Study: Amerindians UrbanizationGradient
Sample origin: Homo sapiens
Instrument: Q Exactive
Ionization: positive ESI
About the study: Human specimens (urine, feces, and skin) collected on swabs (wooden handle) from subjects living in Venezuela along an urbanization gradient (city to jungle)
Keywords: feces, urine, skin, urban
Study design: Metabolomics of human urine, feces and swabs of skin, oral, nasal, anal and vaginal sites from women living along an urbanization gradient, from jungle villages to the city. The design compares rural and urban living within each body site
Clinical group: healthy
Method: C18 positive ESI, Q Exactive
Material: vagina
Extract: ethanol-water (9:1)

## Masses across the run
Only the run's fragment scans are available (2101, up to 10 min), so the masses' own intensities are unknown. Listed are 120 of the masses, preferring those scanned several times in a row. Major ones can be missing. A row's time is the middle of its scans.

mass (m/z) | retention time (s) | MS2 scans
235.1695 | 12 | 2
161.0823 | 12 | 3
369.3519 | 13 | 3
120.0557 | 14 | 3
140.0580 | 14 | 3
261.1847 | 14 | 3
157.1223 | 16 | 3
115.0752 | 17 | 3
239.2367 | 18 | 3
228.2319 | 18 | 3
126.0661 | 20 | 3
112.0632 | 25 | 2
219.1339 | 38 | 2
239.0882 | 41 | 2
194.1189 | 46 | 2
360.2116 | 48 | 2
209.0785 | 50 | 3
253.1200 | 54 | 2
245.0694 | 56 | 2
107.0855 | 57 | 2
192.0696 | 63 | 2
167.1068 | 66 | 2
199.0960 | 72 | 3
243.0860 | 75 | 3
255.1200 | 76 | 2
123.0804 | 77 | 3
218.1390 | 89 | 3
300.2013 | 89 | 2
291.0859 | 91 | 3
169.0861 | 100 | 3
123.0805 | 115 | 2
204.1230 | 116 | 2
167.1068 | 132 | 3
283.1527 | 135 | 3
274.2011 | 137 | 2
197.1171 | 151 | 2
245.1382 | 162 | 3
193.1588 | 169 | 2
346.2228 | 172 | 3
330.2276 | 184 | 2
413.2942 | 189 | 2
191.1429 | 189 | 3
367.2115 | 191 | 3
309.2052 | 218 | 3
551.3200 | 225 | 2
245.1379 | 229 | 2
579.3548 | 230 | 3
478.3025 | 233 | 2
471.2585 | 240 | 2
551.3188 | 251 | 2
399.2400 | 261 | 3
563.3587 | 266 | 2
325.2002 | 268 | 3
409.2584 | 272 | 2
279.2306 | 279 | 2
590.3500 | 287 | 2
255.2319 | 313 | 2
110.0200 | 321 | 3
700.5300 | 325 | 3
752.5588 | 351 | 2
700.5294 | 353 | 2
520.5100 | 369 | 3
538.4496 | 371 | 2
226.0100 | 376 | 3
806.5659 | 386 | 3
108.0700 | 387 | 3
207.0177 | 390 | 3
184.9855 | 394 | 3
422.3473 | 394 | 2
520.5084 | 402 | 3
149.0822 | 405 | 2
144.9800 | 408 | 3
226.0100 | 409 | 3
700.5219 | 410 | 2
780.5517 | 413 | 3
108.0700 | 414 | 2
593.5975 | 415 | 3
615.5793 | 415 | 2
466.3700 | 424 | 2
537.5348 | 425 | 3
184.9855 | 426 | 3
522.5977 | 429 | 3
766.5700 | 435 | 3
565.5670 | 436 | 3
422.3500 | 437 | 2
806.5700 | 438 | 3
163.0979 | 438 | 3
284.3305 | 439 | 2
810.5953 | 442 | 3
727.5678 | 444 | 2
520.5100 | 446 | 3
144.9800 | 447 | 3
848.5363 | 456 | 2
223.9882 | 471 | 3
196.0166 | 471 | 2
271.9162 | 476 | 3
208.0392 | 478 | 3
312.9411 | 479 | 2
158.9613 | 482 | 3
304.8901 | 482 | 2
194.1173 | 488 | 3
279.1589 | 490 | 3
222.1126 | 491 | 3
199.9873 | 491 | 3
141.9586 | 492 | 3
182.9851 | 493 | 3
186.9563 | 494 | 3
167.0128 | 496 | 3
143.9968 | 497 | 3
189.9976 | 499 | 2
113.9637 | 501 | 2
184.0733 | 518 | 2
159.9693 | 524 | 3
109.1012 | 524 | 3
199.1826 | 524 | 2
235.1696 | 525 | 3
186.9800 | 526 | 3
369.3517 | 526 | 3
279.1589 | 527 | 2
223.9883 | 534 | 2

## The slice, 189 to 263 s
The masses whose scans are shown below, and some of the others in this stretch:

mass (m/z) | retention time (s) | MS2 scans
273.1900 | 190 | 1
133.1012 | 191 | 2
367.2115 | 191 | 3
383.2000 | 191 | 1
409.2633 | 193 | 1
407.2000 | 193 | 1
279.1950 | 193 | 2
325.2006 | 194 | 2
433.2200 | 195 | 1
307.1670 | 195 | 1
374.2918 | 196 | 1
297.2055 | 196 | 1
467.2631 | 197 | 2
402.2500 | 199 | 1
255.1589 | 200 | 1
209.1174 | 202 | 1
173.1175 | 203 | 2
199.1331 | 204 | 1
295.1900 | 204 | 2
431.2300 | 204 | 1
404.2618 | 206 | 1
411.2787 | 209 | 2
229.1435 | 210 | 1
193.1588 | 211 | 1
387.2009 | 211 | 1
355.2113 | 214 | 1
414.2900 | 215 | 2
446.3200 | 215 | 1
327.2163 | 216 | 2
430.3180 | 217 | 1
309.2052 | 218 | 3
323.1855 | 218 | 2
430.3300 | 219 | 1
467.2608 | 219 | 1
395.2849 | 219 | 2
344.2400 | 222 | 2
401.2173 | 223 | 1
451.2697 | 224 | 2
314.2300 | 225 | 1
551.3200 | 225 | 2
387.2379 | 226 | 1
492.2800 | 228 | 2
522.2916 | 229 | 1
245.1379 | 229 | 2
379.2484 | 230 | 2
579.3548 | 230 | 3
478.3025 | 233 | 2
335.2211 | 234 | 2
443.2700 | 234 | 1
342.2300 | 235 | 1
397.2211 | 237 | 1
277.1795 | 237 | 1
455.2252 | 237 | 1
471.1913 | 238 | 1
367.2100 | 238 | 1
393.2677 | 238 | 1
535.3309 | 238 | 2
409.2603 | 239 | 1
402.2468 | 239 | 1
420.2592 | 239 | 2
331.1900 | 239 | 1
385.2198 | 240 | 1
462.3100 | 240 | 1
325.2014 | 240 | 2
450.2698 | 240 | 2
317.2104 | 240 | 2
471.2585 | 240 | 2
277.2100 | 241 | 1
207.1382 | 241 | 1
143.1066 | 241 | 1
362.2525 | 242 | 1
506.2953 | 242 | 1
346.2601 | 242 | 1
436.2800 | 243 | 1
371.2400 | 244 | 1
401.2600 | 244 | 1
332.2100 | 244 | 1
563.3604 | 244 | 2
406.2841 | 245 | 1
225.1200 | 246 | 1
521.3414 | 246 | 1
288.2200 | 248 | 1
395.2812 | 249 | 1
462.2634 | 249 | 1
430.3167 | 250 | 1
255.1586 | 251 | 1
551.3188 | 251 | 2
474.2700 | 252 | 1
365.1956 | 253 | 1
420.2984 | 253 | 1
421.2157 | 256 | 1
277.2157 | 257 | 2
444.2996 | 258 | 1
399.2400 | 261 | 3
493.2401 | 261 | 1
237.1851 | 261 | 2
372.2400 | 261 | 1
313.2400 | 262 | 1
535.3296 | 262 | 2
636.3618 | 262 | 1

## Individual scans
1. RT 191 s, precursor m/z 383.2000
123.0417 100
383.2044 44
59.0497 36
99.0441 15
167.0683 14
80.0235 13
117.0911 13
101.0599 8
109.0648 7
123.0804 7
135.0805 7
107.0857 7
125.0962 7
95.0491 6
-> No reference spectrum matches. Formula: undetermined. Low-mass fragments fit 107.0857 C8H11+, 80.0235 C3H2N3+, 59.0497 C3H7O+.

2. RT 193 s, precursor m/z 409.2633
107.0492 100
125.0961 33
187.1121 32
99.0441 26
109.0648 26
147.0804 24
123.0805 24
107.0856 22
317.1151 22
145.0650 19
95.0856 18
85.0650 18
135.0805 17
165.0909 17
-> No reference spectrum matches. Formula candidates: C20H41O6S+, score 0.10. Low-mass fragments fit 107.0856 C8H11+, 95.0856 C7H11+.

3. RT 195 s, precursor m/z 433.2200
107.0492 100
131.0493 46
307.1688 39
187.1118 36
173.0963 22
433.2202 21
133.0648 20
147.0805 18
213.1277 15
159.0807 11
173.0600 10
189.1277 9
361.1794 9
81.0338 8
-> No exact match. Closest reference: 2-[1,7-bis(4-hydroxyphenyl)heptan-3-yloxy]-6-(hydroxymethyl)oxane-3,4,5-triol, OCC1OC(OC(CCCCc2ccc(O)cc2)CCc2ccc(O)cc2)C(O)C(O)C1O ([M+H]+ 463.2326), shifted by -30.0106 (-CH2O). Likely C24H32O7, observed as [M+H]+. The link is tentative.
Peaks:
- m/z 107.0492 C7H7O+
- m/z 131.0493 C9H7O+
- m/z 133.0648 C9H9O+
- m/z 147.0805 C10H11O+
- m/z 159.0807 C11H11O+
- m/z 173.0600 C11H9O2+
- m/z 173.0963 C12H13O+
- m/z 187.1118 C13H15O+
- m/z 189.1277 C13H17O+
- m/z 213.1277 C15H17O+
- m/z 307.1688 C21H23O2+
- m/z 433.2202 C24H33O7+ (precursor)

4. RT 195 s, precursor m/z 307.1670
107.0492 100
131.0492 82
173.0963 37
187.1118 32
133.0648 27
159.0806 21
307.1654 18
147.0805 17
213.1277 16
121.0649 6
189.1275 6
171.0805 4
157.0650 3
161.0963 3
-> The ion is C21H23O2+. (p = 0.98).
Peaks:
- m/z 107.0492 C7H7O+
- m/z 121.0649 C8H9O+
- m/z 131.0492 C9H7O+
- m/z 133.0648 C9H9O+
- m/z 147.0805 C10H11O+
- m/z 159.0806 C11H11O+
- m/z 173.0963 C12H13O+
- m/z 187.1118 C13H15O+
- m/z 189.1275 C13H17O+
- m/z 213.1277 C15H17O+

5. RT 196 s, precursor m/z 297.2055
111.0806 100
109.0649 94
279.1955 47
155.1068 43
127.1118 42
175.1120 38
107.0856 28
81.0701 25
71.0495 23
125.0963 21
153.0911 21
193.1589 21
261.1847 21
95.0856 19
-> Tentative composition C17H29O4+. (p = 0.81).
Peaks:
- m/z 71.0495 C4H7O+
- m/z 81.0701 C6H9+
- m/z 95.0856 C7H11+
- m/z 107.0856 C8H11+
- m/z 109.0649 C7H9O+
- m/z 111.0806 C7H11O+
- m/z 127.1118 C8H15O+
- m/z 153.0911 C9H13O2+
- m/z 155.1068 C9H15O2+
- m/z 193.1589 C13H21O+
- m/z 261.1847 C17H25O2+
- m/z 279.1955 C17H27O3+

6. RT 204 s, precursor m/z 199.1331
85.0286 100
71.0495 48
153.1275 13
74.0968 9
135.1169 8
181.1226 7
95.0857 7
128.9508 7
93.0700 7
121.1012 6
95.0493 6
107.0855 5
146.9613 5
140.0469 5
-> The ion is C11H19O3+. (p = 1.00).
Peaks:
- m/z 71.0495 C4H7O+
- m/z 85.0286 C4H5O2+
- m/z 93.0700 C7H9+
- m/z 95.0493 C6H7O+
- m/z 95.0857 C7H11+
- m/z 107.0855 C8H11+
- m/z 135.1169 C10H15+
- m/z 153.1275 C10H17O+
- m/z 181.1226 C11H17O2+

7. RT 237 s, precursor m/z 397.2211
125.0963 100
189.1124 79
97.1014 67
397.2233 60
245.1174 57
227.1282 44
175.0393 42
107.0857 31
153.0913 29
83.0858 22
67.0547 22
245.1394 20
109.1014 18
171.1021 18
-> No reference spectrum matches. Formula candidates: C21H33O7+, score 0.57. If C21H33O7+: fragments: 245.1394 C12H21O5+, 227.1282 C12H19O4+, 189.1124 C9H17O4+, 175.0393 C10H7O3+, 171.1021 C9H15O3+, 153.0913 C9H13O2+, 109.1014 C8H13+, 107.0857 C8H11+, 97.1014 C7H13+, 83.0858 C6H11+, 67.0547 C5H7+.

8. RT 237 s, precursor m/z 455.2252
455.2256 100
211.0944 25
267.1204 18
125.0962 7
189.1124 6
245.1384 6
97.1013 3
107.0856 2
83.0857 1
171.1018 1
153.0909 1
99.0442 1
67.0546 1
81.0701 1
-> Tentative composition C21H36NaO9+.
Peaks:
- m/z 83.0857 C6H11+
- m/z 97.1013 C7H13+
- m/z 107.0856 C8H11+
- m/z 153.0909 C9H13O2+
- m/z 171.1018 C9H15O3+
- m/z 189.1124 C9H17O4+
- m/z 211.0944 C9H16NaO4+
- m/z 245.1384 C12H21O5+
- m/z 267.1204 C12H20NaO5+
- m/z 455.2256 C21H36NaO9+ (precursor)

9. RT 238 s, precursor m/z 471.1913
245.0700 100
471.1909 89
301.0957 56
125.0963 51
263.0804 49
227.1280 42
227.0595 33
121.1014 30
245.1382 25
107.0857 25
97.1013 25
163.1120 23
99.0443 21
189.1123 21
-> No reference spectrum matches. Formula candidates: C28H27N2O5+, score 0.12. Low-mass fragments fit 107.0857 C8H11+, 97.1013 C7H13+.

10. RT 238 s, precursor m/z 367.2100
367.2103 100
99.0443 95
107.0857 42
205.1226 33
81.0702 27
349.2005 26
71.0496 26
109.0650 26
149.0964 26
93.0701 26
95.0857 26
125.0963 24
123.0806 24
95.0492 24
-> Tentative composition C20H31O6+. This scan alone may not settle the call. (p = 0.67).
Peaks:
- m/z 71.0496 C4H7O+
- m/z 81.0702 C6H9+
- m/z 93.0701 C7H9+
- m/z 95.0492 C6H7O+
- m/z 95.0857 C7H11+
- m/z 99.0443 C5H7O2+
- m/z 107.0857 C8H11+
- m/z 109.0650 C7H9O+
- m/z 149.0964 C10H13O+
- m/z 205.1226 C13H17O2+
- m/z 349.2005 C20H29O5+
- m/z 367.2103 C20H31O6+ (precursor)

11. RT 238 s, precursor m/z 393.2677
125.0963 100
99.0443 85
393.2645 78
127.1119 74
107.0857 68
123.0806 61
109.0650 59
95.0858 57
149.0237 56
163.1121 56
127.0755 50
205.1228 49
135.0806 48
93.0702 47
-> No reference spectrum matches. Formula candidates: C20H41O5S+, score 0.83. The first would be C20H40O5S as [M+H]+. If C20H41O5S+: fragments: 205.1228 C13H17O2+, 163.1121 C11H15O+, 135.0806 C9H11O+, 127.1119 C8H15O+, 127.0755 C7H11O2+, 109.0650 C7H9O+, 107.0857 C8H11+, 99.0443 C5H7O2+, 95.0858 C7H11+, 93.0702 C7H9+.

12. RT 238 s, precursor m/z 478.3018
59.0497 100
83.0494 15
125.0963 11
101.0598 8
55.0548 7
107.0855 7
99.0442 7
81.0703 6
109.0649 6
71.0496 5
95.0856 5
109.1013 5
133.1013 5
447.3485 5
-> Ion C23H44NO9+, likely [M+NH4]+ of C23H40O9; structure open. (p = 0.87).
Peaks:
- m/z 55.0548 C4H7+
- m/z 59.0497 C3H7O+
- m/z 71.0496 C4H7O+
- m/z 81.0703 C6H9+
- m/z 83.0494 C5H7O+
- m/z 95.0856 C7H11+
- m/z 99.0442 C5H7O2+
- m/z 101.0598 C5H9O2+
- m/z 107.0855 C8H11+
- m/z 109.0649 C7H9O+
- m/z 109.1013 C8H13+

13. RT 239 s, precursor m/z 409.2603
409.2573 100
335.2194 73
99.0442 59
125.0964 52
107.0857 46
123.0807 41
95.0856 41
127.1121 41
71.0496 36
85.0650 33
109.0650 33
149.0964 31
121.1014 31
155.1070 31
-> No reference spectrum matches. Formula: undetermined. Low-mass fragments fit 155.1070 C9H15O2+, 149.0964 C10H13O+, 127.1121 C8H15O+, 109.0650 C7H9O+, 107.0857 C8H11+, 95.0856 C7H11+, 71.0496 C4H7O+.

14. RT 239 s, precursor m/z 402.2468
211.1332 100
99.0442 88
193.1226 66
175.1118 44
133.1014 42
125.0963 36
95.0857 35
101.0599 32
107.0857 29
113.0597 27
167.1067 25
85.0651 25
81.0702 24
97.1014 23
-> Ion C20H36NO7+, likely [M+NH4]+ of C20H32O7; structure open. (p = 0.78).
Peaks:
- m/z 81.0702 C6H9+
- m/z 85.0651 C5H9O+
- m/z 95.0857 C7H11+
- m/z 97.1014 C7H13+
- m/z 99.0442 C5H7O2+
- m/z 101.0599 C5H9O2+
- m/z 107.0857 C8H11+
- m/z 113.0597 C6H9O2+
- m/z 167.1067 C10H15O2+
- m/z 175.1118 C12H15O+
- m/z 193.1226 C12H17O2+
- m/z 211.1332 C12H19O3+

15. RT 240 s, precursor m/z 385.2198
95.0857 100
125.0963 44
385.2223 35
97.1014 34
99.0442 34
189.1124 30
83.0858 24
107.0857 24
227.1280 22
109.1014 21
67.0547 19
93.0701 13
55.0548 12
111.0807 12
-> Appears at about the same time as scan 14, and together they fit one molecule, C20H32O7, as [M+NH4]+ there and [M+H]+ here. The ion is then C20H33O7+.
Peaks:
- m/z 55.0548 C4H7+
- m/z 67.0547 C5H7+
- m/z 83.0858 C6H11+
- m/z 93.0701 C7H9+
- m/z 95.0857 C7H11+
- m/z 97.1014 C7H13+
- m/z 99.0442 C5H7O2+
- m/z 107.0857 C8H11+
- m/z 109.1014 C8H13+
- m/z 111.0807 C7H11O+
- m/z 189.1124 C9H17O4+
- m/z 227.1280 C12H19O4+
- m/z 385.2223 C20H33O7+ (precursor)

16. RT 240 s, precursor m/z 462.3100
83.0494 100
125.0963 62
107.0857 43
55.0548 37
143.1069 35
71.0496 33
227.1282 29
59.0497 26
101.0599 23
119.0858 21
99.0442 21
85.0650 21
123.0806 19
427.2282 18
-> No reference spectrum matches. Formula: undetermined. Low-mass fragments fit 143.1069 C8H15O2+, 119.0858 C9H11+, 107.0857 C8H11+, 85.0650 C5H9O+, 83.0494 C5H7O+, 71.0496 C4H7O+, 59.0497 C3H7O+, 55.0548 C4H7+.

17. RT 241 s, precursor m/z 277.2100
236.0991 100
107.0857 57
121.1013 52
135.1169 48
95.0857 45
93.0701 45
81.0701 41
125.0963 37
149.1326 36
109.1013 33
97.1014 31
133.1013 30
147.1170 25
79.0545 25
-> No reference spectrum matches. Formula: undetermined.

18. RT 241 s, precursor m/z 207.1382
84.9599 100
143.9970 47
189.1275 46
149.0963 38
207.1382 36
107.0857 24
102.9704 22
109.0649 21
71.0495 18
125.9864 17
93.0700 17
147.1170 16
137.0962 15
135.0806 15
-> The ion is C13H19O2+. (p = 1.00).
Peaks:
- m/z 71.0495 C4H7O+
- m/z 93.0700 C7H9+
- m/z 107.0857 C8H11+
- m/z 109.0649 C7H9O+
- m/z 135.0806 C9H11O+
- m/z 137.0962 C9H13O+
- m/z 147.1170 C11H15+
- m/z 149.0963 C10H13O+
- m/z 189.1275 C13H17O+
- m/z 207.1382 C13H19O2+ (precursor)

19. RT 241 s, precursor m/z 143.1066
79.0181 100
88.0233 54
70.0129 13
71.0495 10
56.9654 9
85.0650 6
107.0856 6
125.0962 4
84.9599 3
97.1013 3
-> Ion C8H15O2+, likely [M+H]+ of C8H14O2; structure open. Much of the strong signal is not assigned to this ion.

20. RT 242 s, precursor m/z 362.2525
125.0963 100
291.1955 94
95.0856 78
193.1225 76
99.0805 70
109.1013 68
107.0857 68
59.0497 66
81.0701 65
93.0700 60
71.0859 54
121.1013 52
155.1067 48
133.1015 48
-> Ion C18H36NO6+, likely [M+NH4]+ of C18H32O6; structure open. This scan alone may not settle the call. (p = 0.74).
Peaks:
- m/z 59.0497 C3H7O+
- m/z 71.0859 C5H11+
- m/z 81.0701 C6H9+
- m/z 93.0700 C7H9+
- m/z 95.0856 C7H11+
- m/z 99.0805 C6H11O+
- m/z 107.0857 C8H11+
- m/z 109.1013 C8H13+
- m/z 155.1067 C9H15O2+
- m/z 193.1225 C12H17O2+
- m/z 291.1955 C18H27O3+

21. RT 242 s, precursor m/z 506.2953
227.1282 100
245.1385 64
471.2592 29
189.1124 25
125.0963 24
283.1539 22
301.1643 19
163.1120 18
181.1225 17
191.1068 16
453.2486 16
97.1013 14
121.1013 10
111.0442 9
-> Tentative composition C24H44NO10+. (p = 0.88).
Peaks:
- m/z 97.1013 C7H13+
- m/z 111.0442 C6H7O2+
- m/z 163.1120 C11H15O+
- m/z 181.1225 C11H17O2+
- m/z 189.1124 C9H17O4+
- m/z 191.1068 C12H15O2+
- m/z 227.1282 C12H19O4+
- m/z 245.1385 C12H21O5+
- m/z 283.1539 C15H23O5+
- m/z 301.1643 C15H25O6+
- m/z 453.2486 C24H37O8+
- m/z 471.2592 C24H39O9+

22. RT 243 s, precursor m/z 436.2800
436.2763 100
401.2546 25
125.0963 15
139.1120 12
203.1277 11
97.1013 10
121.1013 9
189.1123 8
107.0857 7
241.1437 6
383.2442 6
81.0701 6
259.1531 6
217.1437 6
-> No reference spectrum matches. Formula: undetermined. Low-mass fragments fit 107.0857 C8H11+, 97.1013 C7H13+, 81.0701 C6H9+.

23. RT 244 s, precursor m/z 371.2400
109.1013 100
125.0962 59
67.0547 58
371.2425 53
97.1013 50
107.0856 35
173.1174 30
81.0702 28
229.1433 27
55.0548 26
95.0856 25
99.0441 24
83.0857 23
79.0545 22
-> Tentative composition C18H36NaO6+. Another ion of the same compound would help confirm this. (p = 0.56).
Peaks:
- m/z 55.0548 C4H7+
- m/z 67.0547 C5H7+
- m/z 79.0545 C6H7+
- m/z 81.0702 C6H9+
- m/z 83.0857 C6H11+
- m/z 95.0856 C7H11+
- m/z 97.1013 C7H13+
- m/z 99.0441 C5H7O2+
- m/z 107.0856 C8H11+
- m/z 109.1013 C8H13+
- m/z 173.1174 C9H17O3+
- m/z 229.1433 C12H21O4+
- m/z 371.2425 C18H36NaO6+ (precursor)

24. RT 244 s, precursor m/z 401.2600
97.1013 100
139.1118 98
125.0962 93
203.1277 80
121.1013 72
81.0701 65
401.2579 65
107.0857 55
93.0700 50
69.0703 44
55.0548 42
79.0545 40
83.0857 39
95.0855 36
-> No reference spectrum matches. Formula: undetermined. Low-mass fragments fit 107.0857 C8H11+, 97.1013 C7H13+, 95.0855 C7H11+, 93.0700 C7H9+, 83.0857 C6H11+, 81.0701 C6H9+, 79.0545 C6H7+, 69.0703 C5H9+, 55.0548 C4H7+.

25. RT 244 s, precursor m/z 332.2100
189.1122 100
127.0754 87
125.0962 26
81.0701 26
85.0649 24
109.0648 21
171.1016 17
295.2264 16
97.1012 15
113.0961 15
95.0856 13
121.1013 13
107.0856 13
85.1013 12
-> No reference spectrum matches. Formula: undetermined. Low-mass fragments fit 107.0856 C8H11+, 97.1012 C7H13+, 95.0856 C7H11+, 85.1013 C6H13+, 81.0701 C6H9+.

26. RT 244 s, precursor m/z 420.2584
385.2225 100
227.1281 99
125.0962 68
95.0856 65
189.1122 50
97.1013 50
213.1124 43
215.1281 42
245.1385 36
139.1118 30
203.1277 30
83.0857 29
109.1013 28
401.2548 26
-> Tentative composition C20H38NO8+.
Peaks:
- m/z 83.0857 C6H11+
- m/z 95.0856 C7H11+
- m/z 97.1013 C7H13+
- m/z 109.1013 C8H13+
- m/z 139.1118 C9H15O+
- m/z 189.1122 C9H17O4+
- m/z 203.1277 C10H19O4+
- m/z 213.1124 C11H17O4+
- m/z 215.1281 C11H19O4+
- m/z 227.1281 C12H19O4+
- m/z 245.1385 C12H21O5+
- m/z 385.2225 C20H33O7+

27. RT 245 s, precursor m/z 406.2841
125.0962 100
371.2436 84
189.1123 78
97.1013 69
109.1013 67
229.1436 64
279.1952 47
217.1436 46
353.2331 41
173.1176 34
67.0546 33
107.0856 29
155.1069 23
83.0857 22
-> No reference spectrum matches. Formula: undetermined. Low-mass fragments fit 109.1013 C8H13+, 107.0856 C8H11+, 97.1013 C7H13+, 83.0857 C6H11+, 67.0546 C5H7+.

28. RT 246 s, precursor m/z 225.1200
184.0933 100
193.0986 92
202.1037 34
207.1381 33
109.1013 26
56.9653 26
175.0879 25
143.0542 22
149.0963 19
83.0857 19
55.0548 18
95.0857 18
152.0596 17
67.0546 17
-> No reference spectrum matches. Formula: undetermined. Low-mass fragments fit 95.0857 C7H11+, 83.0857 C6H11+, 67.0546 C5H7+, 55.0548 C4H7+.

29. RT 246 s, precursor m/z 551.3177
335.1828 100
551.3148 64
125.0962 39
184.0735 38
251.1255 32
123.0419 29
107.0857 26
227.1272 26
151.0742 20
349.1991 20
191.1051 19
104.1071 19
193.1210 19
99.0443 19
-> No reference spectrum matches. Formula: undetermined. Low-mass fragments fit 107.0857 C8H11+, 104.1071 C5H14NO+, 99.0443 C5H7O2+.

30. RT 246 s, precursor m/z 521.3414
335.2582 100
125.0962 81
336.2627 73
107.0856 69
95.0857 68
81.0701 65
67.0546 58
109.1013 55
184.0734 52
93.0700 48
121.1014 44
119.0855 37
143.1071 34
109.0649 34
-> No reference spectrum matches. Formula: undetermined. Low-mass fragments fit 143.1071 C8H15O2+, 119.0855 C9H11+, 109.1013 C8H13+, 107.0856 C8H11+, 95.0857 C7H11+, 93.0700 C7H9+, 81.0701 C6H9+, 67.0546 C5H7+.

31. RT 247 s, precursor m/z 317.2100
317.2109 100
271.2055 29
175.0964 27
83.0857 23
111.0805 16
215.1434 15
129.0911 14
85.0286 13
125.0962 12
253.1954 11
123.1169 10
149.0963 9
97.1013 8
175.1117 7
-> Tentative composition C20H29O3+. (p = 0.80).
Peaks:
- m/z 83.0857 C6H11+
- m/z 85.0286 C4H5O2+
- m/z 97.1013 C7H13+
- m/z 111.0805 C7H11O+
- m/z 123.1169 C9H15+
- m/z 129.0911 C7H13O2+
- m/z 149.0963 C10H13O+
- m/z 175.1117 C12H15O+
- m/z 215.1434 C15H19O+
- m/z 253.1954 C19H25+
- m/z 271.2055 C19H27O+
- m/z 317.2109 C20H29O3+ (precursor)

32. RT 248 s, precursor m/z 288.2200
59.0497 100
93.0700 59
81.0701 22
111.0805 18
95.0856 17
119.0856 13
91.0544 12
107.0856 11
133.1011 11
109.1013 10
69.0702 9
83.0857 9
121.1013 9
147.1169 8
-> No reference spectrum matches. Formula: undetermined. Low-mass fragments fit 109.1013 C8H13+, 95.0856 C7H11+, 83.0857 C6H11+, 81.0701 C6H9+, 69.0702 C5H9+, 59.0497 C3H7O+.

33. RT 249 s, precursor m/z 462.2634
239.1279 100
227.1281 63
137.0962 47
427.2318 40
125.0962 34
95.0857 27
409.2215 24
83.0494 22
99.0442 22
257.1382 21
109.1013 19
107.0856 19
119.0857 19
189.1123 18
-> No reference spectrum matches. Formula: undetermined. Low-mass fragments fit 119.0857 C9H11+, 109.1013 C8H13+, 107.0856 C8H11+, 95.0857 C7H11+, 83.0494 C5H7O+.

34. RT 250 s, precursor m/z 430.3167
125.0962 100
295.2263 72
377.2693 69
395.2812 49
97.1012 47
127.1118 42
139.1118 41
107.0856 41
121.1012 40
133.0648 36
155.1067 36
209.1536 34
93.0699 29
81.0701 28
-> Ion C23H44NO6+, likely [M+NH4]+ of C23H40O6; structure open. (p = 0.82).
Peaks:
- m/z 81.0701 C6H9+
- m/z 93.0699 C7H9+
- m/z 97.1012 C7H13+
- m/z 107.0856 C8H11+
- m/z 127.1118 C8H15O+
- m/z 133.0648 C9H9O+
- m/z 139.1118 C9H15O+
- m/z 155.1067 C9H15O2+
- m/z 209.1536 C13H21O2+
- m/z 295.2263 C18H31O3+
- m/z 377.2693 C23H37O4+
- m/z 395.2812 C23H39O5+

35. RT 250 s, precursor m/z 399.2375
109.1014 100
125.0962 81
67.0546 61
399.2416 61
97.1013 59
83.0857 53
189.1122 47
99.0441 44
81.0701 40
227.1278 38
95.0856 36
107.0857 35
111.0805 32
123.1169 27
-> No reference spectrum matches. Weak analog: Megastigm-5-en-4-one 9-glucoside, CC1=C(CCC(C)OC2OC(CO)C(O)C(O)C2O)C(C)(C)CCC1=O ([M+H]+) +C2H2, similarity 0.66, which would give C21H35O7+. Formula candidates: C21H35O7+, score 0.78. If C21H35O7+: assigned product ions: 227.1278 C12H19O4+, 189.1122 C9H17O4+, 123.1169 C9H15+, 111.0805 C7H11O+, 109.1014 C8H13+, 107.0857 C8H11+, 99.0441 C5H7O2+, 97.1013 C7H13+, 95.0856 C7H11+, 83.0857 C6H11+, 81.0701 C6H9+, 67.0546 C5H7+.

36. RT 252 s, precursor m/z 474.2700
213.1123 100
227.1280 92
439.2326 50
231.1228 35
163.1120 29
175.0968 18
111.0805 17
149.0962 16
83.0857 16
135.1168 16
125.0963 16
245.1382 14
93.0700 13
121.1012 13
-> Tentative composition C23H40NO9+. This scan alone may not settle the call. (p = 0.73).
Peaks:
- m/z 83.0857 C6H11+
- m/z 93.0700 C7H9+
- m/z 111.0805 C7H11O+
- m/z 135.1168 C10H15+
- m/z 149.0962 C10H13O+
- m/z 163.1120 C11H15O+
- m/z 175.0968 C8H15O4+
- m/z 213.1123 C11H17O4+
- m/z 227.1280 C12H19O4+
- m/z 231.1228 C11H19O5+
- m/z 245.1382 C12H21O5+
- m/z 439.2326 C23H35O8+

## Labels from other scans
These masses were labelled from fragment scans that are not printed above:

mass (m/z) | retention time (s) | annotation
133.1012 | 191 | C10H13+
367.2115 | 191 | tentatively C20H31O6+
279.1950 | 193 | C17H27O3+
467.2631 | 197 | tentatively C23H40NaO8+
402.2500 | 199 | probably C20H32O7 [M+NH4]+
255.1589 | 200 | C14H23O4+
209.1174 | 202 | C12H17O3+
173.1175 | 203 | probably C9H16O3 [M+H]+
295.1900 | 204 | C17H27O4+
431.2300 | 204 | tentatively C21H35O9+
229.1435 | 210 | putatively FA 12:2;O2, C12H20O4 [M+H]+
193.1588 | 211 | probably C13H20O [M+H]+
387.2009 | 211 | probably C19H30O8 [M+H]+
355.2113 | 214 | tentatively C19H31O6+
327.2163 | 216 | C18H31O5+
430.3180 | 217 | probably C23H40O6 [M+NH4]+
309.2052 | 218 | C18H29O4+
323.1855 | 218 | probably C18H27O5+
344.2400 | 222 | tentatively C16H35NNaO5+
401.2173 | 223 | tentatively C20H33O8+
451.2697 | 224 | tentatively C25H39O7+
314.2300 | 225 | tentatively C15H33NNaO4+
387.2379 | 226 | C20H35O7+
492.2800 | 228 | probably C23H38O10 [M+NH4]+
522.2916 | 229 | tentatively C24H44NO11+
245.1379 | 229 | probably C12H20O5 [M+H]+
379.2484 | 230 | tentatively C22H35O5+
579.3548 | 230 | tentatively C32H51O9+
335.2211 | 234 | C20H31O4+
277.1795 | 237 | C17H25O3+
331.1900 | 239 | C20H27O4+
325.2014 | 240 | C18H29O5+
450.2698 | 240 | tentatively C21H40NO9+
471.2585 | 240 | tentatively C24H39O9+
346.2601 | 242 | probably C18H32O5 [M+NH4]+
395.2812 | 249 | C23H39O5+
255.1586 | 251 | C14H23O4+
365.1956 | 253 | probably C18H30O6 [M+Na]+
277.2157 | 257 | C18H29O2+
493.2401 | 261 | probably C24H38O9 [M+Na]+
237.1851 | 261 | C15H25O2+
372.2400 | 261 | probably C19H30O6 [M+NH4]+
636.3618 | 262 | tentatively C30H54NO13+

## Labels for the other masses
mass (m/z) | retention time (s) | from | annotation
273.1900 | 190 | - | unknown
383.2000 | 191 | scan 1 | unknown
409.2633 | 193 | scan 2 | unknown
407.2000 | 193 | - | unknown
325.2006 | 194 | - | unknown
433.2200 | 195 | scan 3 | probably C24H32O7 [M+H]+
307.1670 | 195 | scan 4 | C21H23O2+
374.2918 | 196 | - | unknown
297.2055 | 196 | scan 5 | tentatively C17H29O4+
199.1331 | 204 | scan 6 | C11H19O3+
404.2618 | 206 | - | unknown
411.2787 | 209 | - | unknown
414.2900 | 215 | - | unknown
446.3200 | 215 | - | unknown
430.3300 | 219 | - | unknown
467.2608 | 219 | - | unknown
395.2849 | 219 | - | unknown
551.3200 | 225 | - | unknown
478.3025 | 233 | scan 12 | probably C23H40O9 [M+NH4]+
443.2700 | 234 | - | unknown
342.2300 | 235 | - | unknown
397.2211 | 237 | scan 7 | unknown
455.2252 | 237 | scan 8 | tentatively C21H36NaO9+
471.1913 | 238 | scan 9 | unknown
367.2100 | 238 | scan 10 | tentatively C20H31O6+
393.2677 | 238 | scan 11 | unknown
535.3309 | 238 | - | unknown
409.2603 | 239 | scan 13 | unknown
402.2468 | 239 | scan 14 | probably C20H32O7 [M+NH4]+
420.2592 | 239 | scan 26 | tentatively C20H38NO8+
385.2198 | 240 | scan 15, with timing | probably [M+H]+ of the molecule that gives 402.2468 (C20H32O7)
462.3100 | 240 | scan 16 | unknown
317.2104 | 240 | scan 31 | tentatively C20H29O3+
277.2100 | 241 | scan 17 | unknown
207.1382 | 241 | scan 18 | C13H19O2+
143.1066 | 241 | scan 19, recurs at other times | probably C8H14O2 [M+H]+ (the spectrum may be mixed) (perhaps background, or a peak's tail)
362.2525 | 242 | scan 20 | probably C18H32O6 [M+NH4]+
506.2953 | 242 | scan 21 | tentatively C24H44NO10+
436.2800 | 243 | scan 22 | unknown
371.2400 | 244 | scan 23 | tentatively C18H36NaO6+
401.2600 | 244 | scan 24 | unknown
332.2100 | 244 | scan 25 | unknown
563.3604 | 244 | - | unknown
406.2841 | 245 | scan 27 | unknown
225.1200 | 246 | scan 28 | unknown
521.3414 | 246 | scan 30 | unknown
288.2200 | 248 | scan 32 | unknown
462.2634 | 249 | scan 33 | unknown
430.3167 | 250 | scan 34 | probably C23H40O6 [M+NH4]+
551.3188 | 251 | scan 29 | unknown
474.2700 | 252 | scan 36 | tentatively C23H40NO9+
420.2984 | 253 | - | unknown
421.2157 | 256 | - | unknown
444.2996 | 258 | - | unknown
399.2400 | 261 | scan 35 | unknown
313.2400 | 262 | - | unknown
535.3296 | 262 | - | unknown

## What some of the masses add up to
- At 239 s, 2 masses probably come from one molecule, C20H32O7: 402.2468 [M+NH4]+ and 385.2198 [M+H]+.